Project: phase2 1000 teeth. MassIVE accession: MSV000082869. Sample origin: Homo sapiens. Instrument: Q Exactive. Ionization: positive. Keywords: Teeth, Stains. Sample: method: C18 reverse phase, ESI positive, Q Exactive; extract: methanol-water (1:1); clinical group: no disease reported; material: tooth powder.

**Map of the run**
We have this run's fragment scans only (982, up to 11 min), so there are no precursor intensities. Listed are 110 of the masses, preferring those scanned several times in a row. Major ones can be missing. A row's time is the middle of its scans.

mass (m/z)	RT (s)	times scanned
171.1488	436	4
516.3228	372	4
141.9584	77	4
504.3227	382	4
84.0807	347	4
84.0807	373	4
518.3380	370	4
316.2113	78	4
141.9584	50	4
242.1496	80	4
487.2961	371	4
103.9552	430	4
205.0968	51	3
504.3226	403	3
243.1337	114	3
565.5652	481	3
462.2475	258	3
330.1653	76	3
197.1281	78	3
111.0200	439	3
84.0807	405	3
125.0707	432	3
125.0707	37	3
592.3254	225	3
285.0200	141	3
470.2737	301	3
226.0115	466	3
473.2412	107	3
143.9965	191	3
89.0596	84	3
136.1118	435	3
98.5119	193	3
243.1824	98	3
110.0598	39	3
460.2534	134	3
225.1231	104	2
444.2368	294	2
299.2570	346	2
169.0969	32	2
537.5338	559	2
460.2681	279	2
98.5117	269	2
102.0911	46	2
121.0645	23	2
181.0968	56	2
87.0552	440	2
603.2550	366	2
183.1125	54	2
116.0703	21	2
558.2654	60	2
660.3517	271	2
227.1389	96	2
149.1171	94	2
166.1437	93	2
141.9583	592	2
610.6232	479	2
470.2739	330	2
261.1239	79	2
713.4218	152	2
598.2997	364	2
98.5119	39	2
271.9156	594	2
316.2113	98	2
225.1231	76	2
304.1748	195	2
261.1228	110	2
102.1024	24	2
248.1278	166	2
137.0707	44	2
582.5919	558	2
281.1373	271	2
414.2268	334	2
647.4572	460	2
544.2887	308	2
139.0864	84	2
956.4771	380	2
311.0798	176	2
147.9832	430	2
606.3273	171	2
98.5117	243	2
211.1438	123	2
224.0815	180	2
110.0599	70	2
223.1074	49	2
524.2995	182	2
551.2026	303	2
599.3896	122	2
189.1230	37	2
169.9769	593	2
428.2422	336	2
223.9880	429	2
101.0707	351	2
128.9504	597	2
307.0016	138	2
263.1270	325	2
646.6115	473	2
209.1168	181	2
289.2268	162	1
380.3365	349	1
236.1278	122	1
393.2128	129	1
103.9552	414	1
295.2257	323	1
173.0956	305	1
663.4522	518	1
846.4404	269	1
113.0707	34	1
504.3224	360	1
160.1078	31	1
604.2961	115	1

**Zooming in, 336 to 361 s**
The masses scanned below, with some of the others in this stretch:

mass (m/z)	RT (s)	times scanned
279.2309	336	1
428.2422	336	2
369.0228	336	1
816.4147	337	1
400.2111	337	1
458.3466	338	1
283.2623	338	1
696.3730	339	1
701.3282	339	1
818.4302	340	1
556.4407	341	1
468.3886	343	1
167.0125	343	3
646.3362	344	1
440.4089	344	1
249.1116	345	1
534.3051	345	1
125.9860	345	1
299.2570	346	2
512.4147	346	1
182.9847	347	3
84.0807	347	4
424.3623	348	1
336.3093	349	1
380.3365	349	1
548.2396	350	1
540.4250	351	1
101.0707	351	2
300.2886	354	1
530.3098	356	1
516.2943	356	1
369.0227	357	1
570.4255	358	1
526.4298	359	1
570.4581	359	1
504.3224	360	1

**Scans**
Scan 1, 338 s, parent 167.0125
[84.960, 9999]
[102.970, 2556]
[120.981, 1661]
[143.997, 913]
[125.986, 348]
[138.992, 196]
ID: Likely inorganic or metal-containing ion.

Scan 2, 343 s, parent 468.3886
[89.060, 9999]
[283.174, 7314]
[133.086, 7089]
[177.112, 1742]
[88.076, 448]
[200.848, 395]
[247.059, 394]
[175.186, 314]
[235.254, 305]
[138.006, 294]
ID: Likely formula C24H50O7 ([M+NH4]+, ion C24H54NO7+). Likely class: Organooxygen compounds.
Peak formulas, by exact mass: 283.174 C12H27O7+
Ranked candidates for C24H50O7 [M+NH4]+: Hexaethylene glycol monododecyl ether, CCCCCCCCCCCCOCCOCCOCCOCCOCCOCCO (15%); CCCCCCCCCCC(C)OCCOCCOCCOCCOCCOCCO (in silico) (5%); CCCCCCCC(CCCC)OCCOCCOCCOCCOCCOCCO (4%); other (76%)

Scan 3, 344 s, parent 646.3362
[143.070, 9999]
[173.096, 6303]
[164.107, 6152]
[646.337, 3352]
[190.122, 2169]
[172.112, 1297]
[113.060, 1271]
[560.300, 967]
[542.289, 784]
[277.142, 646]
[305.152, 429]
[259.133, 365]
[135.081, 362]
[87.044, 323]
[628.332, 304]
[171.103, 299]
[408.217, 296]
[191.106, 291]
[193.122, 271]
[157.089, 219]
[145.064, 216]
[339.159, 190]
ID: Ranked ion formulas (unconfirmed): C38H48NO8+, score 0.38. By mass alone: 172.112 C12H14N+, 164.107 C10H14NO+, 143.070 C7H11O3+, 113.060 C6H9O2+.

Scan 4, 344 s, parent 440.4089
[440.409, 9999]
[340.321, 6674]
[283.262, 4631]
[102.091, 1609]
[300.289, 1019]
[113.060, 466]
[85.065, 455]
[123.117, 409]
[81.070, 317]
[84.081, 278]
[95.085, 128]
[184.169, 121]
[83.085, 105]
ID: Likely formula C27H53NO3 ([M+H]+, ion C27H54NO3+). Likely class: Fatty Acyls.
Peak formulas, by exact mass: 81.070 C6H9+; 84.081 C5H10N+; 85.065 C5H9O+; 102.091 C5H12NO+; 113.060 C6H9O2+; 123.117 C9H15+; 283.262 C18H35O2+; 300.289 C18H38NO2+; 340.321 C21H42NO2+; 440.409 precursor
Ranked candidates for C27H53NO3 [M+H]+: CCCCCCCCCCCCCCCC(=O)OCCN1C(C)(C)CC(O)CC1(C)C (in silico) (20%); other (80%)

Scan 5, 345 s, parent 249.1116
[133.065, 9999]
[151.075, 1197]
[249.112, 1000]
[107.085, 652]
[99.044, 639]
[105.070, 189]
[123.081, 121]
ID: Ion formula C14H17O4+; adduct and structure open.
Peak formulas, by exact mass: 99.044 C5H7O2+; 107.085 C8H11+; 133.065 C9H9O+; 151.075 C9H11O2+; 249.112 precursor

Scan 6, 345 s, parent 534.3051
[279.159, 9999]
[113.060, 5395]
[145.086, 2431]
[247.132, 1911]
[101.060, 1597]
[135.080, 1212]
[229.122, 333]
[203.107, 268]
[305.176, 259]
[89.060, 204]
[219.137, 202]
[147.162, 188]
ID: Likely formula C29H40O8 ([M+NH4]+, ion C29H44NO8+).
Peak formulas, by exact mass: 101.060 C5H9O2+; 113.060 C6H9O2+; 135.080 C9H11O+; 145.086 C7H13O3+; 247.132 C15H19O3+; 279.159 C16H23O4+

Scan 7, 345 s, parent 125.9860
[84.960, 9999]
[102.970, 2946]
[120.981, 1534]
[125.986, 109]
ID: Probably not a sample metabolite as such: calcium adduct ion, CaC3H4NO2+.

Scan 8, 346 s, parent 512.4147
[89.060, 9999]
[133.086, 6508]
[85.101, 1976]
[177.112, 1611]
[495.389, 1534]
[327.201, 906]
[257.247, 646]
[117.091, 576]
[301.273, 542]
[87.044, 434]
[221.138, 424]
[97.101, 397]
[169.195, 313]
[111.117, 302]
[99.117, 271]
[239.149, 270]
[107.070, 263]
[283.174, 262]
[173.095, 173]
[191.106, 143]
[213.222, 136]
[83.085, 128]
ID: Likely Dodecylheptaglycol, CCCCCCCCCCCCOCCOCCOCCOCCOCCOCCOCCO or a close isomer (C26H54O8, [M+NH4]+). Likely class: Organooxygen compounds.
Peak formulas, by exact mass: 85.101 C6H13+; 87.044 C4H7O2+; 89.060 C4H9O2+; 117.091 C6H13O2+; 133.086 C6H13O3+; 177.112 C8H17O4+; 221.138 C10H21O5+; 257.247 C16H33O2+; 327.201 C14H31O8+; 495.389 C26H55O8+

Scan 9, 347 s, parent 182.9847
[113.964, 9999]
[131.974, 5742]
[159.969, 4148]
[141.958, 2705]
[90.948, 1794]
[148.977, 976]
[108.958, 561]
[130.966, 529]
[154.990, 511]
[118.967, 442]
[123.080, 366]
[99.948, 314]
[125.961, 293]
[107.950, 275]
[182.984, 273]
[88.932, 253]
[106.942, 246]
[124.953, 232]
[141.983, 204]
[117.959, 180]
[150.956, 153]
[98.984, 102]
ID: Likely inorganic or metal-containing ion.

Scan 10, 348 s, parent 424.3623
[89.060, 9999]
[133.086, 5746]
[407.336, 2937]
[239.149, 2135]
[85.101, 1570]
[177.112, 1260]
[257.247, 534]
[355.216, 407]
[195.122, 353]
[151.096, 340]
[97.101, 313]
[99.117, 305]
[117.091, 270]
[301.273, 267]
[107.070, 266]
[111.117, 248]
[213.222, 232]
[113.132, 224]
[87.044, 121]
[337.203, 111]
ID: Likely Laureth-5, CCCCCCCCCCCCOCCOCCOCCOCCOCCO or a close isomer (C22H46O6, [M+NH4]+). Likely class: Organooxygen compounds.
Peak formulas, by exact mass: 85.101 C6H13+; 239.149 C10H23O6+; 407.336 C22H47O6+

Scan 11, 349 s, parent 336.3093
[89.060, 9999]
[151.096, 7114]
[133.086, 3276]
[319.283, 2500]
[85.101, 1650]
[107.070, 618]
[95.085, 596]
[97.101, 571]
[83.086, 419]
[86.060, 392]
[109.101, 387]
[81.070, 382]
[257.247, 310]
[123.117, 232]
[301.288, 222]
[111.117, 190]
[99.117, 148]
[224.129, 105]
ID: Likely Triethylene Glycol Monododecyl Ether, CCCCCCCCCCCCOCCOCCOCCO or a close isomer (C18H38O4, [M+NH4]+). Likely class: Organooxygen compounds.
Peak formulas, by exact mass: 83.086 C6H11+; 85.101 C6H13+; 95.085 C7H11+; 97.101 C7H13+; 107.070 C4H11O3+; 151.096 C6H15O4+; 319.283 C18H39O4+

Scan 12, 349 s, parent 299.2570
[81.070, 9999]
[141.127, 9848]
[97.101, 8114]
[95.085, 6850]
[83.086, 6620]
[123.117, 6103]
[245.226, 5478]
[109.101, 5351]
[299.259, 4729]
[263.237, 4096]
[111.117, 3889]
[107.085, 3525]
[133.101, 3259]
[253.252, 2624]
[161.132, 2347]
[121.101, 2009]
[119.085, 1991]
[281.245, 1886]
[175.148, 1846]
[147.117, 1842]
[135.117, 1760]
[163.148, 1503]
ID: Ion formula C18H35O3+; adduct and structure open.
Peak formulas, by exact mass: 81.070 C6H9+; 83.086 C6H11+; 95.085 C7H11+; 97.101 C7H13+; 107.085 C8H11+; 109.101 C8H13+; 111.117 C8H15+; 119.085 C9H11+; 121.101 C9H13+; 123.117 C9H15+; 133.101 C10H13+; 135.117 C10H15+; 141.127 C9H17O+; 147.117 C11H15+; 161.132 C12H17+; 163.148 C12H19+; 245.226 C18H29+; 253.252 C17H33O+; 263.237 C18H31O+; 299.259 precursor

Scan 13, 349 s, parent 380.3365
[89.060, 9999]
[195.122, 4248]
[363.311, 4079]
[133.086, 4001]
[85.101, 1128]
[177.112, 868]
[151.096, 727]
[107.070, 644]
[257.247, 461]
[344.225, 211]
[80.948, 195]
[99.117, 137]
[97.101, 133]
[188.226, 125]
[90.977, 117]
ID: Likely 3,6,9,12-Tetraoxatetracosan-1-ol, CCCCCCCCCCCCOCCOCCOCCOCCO or a close isomer (C20H42O5, [M+NH4]+). Likely class: Organooxygen compounds.
Peak formulas, by exact mass: 85.101 C6H13+; 107.070 C4H11O3+; 151.096 C6H15O4+; 195.122 C8H19O5+; 363.311 C20H43O5+

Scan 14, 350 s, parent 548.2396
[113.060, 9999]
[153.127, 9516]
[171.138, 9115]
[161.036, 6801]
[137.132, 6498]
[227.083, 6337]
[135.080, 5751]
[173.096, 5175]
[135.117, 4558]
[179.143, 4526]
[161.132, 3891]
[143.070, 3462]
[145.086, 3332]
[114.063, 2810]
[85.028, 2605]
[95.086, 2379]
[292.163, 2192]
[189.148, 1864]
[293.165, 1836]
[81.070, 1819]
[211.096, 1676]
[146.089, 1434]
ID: By mass alone: 171.138 C10H19O2+, 161.132 C12H17+, 153.127 C10H17O+, 145.086 C7H13O3+, 143.070 C7H11O3+, 137.132 C10H17+, 135.117 C10H15+, 135.080 C9H11O+, 113.060 C6H9O2+, 95.086 C7H11+, 85.028 C4H5O2+, 81.070 C6H9+.

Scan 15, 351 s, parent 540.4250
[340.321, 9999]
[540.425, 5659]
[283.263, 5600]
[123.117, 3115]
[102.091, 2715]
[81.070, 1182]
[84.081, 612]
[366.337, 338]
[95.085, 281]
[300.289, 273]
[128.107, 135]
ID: Ion formula C31H58NO6+; adduct and structure open. Likely class: Fatty Acyls.
Peak formulas, by exact mass: 81.070 C6H9+; 84.081 C5H10N+; 102.091 C5H12NO+; 123.117 C9H15+; 283.263 C18H35O2+; 340.321 C21H42NO2+; 540.425 precursor

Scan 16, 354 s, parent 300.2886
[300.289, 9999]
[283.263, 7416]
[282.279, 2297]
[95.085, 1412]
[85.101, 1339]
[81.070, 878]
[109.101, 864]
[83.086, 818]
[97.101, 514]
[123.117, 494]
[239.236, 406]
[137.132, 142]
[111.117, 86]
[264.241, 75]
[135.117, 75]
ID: Likely Palmitoylethanolamide, CCCCCCCCCCCCCCCC(=O)NCCO or a close isomer (C18H37NO2, [M+H]+). Likely class: Organonitrogen compounds.
Peak formulas, by exact mass: 81.070 C6H9+; 83.086 C6H11+; 85.101 C6H13+; 95.085 C7H11+; 97.101 C7H13+; 109.101 C8H13+; 123.117 C9H15+; 239.236 C16H31O+; 282.279 C18H36NO+; 283.263 C18H35O2+; 300.289 precursor

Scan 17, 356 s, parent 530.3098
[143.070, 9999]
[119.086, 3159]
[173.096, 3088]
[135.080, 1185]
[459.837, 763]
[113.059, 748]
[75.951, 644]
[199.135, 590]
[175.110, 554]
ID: Ranked ion formulas (unconfirmed): C30H44NO7+, score 0.75. If C30H44NO7+: peaks explained: 173.096 C12H13O+, 143.070 C7H11O3+, 135.080 C9H11O+, 119.086 C9H11+, 113.059 C6H9O2+.

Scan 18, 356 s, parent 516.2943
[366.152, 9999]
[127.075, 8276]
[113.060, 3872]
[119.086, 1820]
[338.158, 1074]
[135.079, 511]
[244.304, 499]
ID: Likely formula C29H38O7 ([M+NH4]+, ion C29H42NO7+). Likely class: Benzene and substituted derivatives. A better scan would help confirm this.
Peak formulas, by exact mass: 113.060 C6H9O2+; 119.086 C9H11+; 127.075 C7H11O2+; 135.079 C9H11O+; 338.158 C17H24NO6+

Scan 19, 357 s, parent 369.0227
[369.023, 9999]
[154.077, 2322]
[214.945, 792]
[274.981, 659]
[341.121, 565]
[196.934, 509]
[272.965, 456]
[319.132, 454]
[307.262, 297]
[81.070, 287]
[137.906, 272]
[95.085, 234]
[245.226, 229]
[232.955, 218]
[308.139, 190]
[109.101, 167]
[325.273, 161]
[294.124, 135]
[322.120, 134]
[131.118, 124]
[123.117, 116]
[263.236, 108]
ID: Likely inorganic or metal-containing ion.

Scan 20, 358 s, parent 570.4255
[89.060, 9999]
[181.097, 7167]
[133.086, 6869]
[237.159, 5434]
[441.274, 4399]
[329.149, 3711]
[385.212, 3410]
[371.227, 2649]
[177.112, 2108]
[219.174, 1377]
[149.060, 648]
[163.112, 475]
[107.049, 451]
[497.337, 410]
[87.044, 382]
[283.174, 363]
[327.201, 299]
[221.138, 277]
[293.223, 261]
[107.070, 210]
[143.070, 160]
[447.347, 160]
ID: [M+NH4]+ of C34H52N2O4: Antioxidant 1024, CC(C)(C)c1cc(CCC(=O)NNC(=O)CCc2cc(C(C)(C)C)c(O)c(C(C)(C)C)c2)cc(C(C)(C)C)c1O.
Peak formulas, by exact mass: 107.049 C7H7O+ hydroxybenzyl; 149.060 C9H9O2+; 163.112 C11H15O+; 181.097 C9H13N2O2+; 219.174 C15H23O+ (*Cc1cc(C(C)(C)C)c(O)c(C(C)(C)C)c1); 237.159 C13H21N2O2+; 329.149 C18H21N2O4+; 385.212 C22H29N2O4+; 441.274 C26H37N2O4+; 497.337 C30H45N2O4+
Ranked candidates for C34H52N2O4 [M+NH4]+: Antioxidant 1024, CC(C)(C)c1cc(CCC(=O)NNC(=O)CCc2cc(C(C)(C)C)c(O)c(C(C)(C)C)c2)cc(C(C)(C)C)c1O (92%); other (8%)

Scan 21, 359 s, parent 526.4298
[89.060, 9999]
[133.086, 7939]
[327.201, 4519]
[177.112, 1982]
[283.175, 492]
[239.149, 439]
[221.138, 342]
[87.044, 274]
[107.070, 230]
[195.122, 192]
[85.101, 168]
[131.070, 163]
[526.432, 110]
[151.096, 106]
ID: Likely formula C27H56O8 ([M+NH4]+, ion C27H60NO8+). Likely class: Organooxygen compounds.
Peak formulas, by exact mass: 239.149 C10H23O6+; 283.175 C12H27O7+; 327.201 C14H31O8+; 526.432 precursor
Ranked candidates for C27H56O8 [M+NH4]+: CCCCCCCCCCCCCOCCOCCOCCOCCOCCOCCOCCO (19%); CCCCCCCCCCCC(C)OCCOCCOCCOCCOCCOCCOCCO (in silico) (10%); other (71%)

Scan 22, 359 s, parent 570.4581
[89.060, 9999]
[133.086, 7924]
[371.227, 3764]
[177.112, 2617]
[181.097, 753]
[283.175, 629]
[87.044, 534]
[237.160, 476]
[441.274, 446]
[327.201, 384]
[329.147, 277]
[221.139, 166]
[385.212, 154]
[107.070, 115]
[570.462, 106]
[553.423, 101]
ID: Likely formula C29H60O9 ([M+NH4]+, ion C29H64NO9+). Likely class: Organooxygen compounds.
Peak formulas, by exact mass: 87.044 C4H7O2+; 89.060 C4H9O2+; 133.086 C6H13O3+; 177.112 C8H17O4+; 283.175 C12H27O7+; 371.227 C16H35O9+; 570.462 precursor
Ranked candidates for C29H60O9 [M+NH4]+: CCCCCCCCCCCC(C)OCCOCCOCCOCCOCCOCCOCCOCCO (26%); CCCCCCCCCCCCCOCCOCCOCCOCCOCCOCCOCCOCCO (14%); CCCCCCCCCCC(CC)OCCOCCOCCOCCOCCOCCOCCOCCO (in silico) (4%); CCCCCCC(CCCCCC)OCCOCCOCCOCCOCCOCCOCCOCCO (in silico) (3%); other (53%)

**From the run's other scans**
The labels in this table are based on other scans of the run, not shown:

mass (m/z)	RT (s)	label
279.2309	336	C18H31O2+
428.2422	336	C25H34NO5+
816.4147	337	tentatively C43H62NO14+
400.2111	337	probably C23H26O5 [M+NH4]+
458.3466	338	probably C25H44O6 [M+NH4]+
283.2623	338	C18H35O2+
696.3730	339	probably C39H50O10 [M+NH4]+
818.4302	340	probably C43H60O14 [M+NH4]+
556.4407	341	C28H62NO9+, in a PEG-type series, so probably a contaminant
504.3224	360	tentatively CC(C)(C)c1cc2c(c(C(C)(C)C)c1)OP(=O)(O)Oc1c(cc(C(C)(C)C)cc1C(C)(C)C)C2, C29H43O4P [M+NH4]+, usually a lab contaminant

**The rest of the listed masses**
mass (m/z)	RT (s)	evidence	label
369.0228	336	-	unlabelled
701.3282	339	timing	probably [M+Na]+ of the molecule that gives 696.3730 (C39H50O10)
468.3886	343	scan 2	probably C24H50O7 [M+NH4]+, in a PEG-type series, so probably a contaminant
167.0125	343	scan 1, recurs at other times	probably an inorganic or metal-containing ion (perhaps background, or a peak's tail)
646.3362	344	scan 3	unlabelled
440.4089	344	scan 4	probably C27H53NO3 [M+H]+
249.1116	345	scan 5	C14H17O4+
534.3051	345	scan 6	probably C29H40O8 [M+NH4]+
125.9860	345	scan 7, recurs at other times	probably a calcium adduct ion (perhaps background, or a peak's tail)
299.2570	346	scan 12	C18H35O3+
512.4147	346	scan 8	likely Dodecylheptaglycol or an isomer, C26H54O8 [M+NH4]+, usually a lab contaminant
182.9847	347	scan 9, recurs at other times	probably an inorganic or metal-containing ion (perhaps background, or a peak's tail)
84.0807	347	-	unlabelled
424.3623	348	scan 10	likely Laureth-5 or an isomer, C22H46O6 [M+NH4]+, usually a lab contaminant
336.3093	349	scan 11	likely Triethylene Glycol Monododecyl Ether or an isomer, C18H38O4 [M+NH4]+, usually a lab contaminant
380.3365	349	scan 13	likely 3,6,9,12-Tetraoxatetracosan-1-ol or an isomer, C20H42O5 [M+NH4]+, usually a lab contaminant
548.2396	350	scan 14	unlabelled
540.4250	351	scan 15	C31H58NO6+
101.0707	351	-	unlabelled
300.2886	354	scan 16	likely Palmitoylethanolamide or an isomer, C18H37NO2 [M+H]+
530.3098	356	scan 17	unlabelled
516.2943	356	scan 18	probably C29H38O7 [M+NH4]+
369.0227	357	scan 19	probably an inorganic or metal-containing ion
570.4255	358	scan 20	Antioxidant 1024, C34H52N2O4 [M+NH4]+, usually a lab contaminant
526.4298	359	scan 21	probably C27H56O8 [M+NH4]+
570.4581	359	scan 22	probably C29H60O9 [M+NH4]+

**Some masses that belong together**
- At 339 s, 2 masses probably come from one molecule, C39H50O10: 696.3730 [M+NH4]+ and 701.3282 [M+Na]+.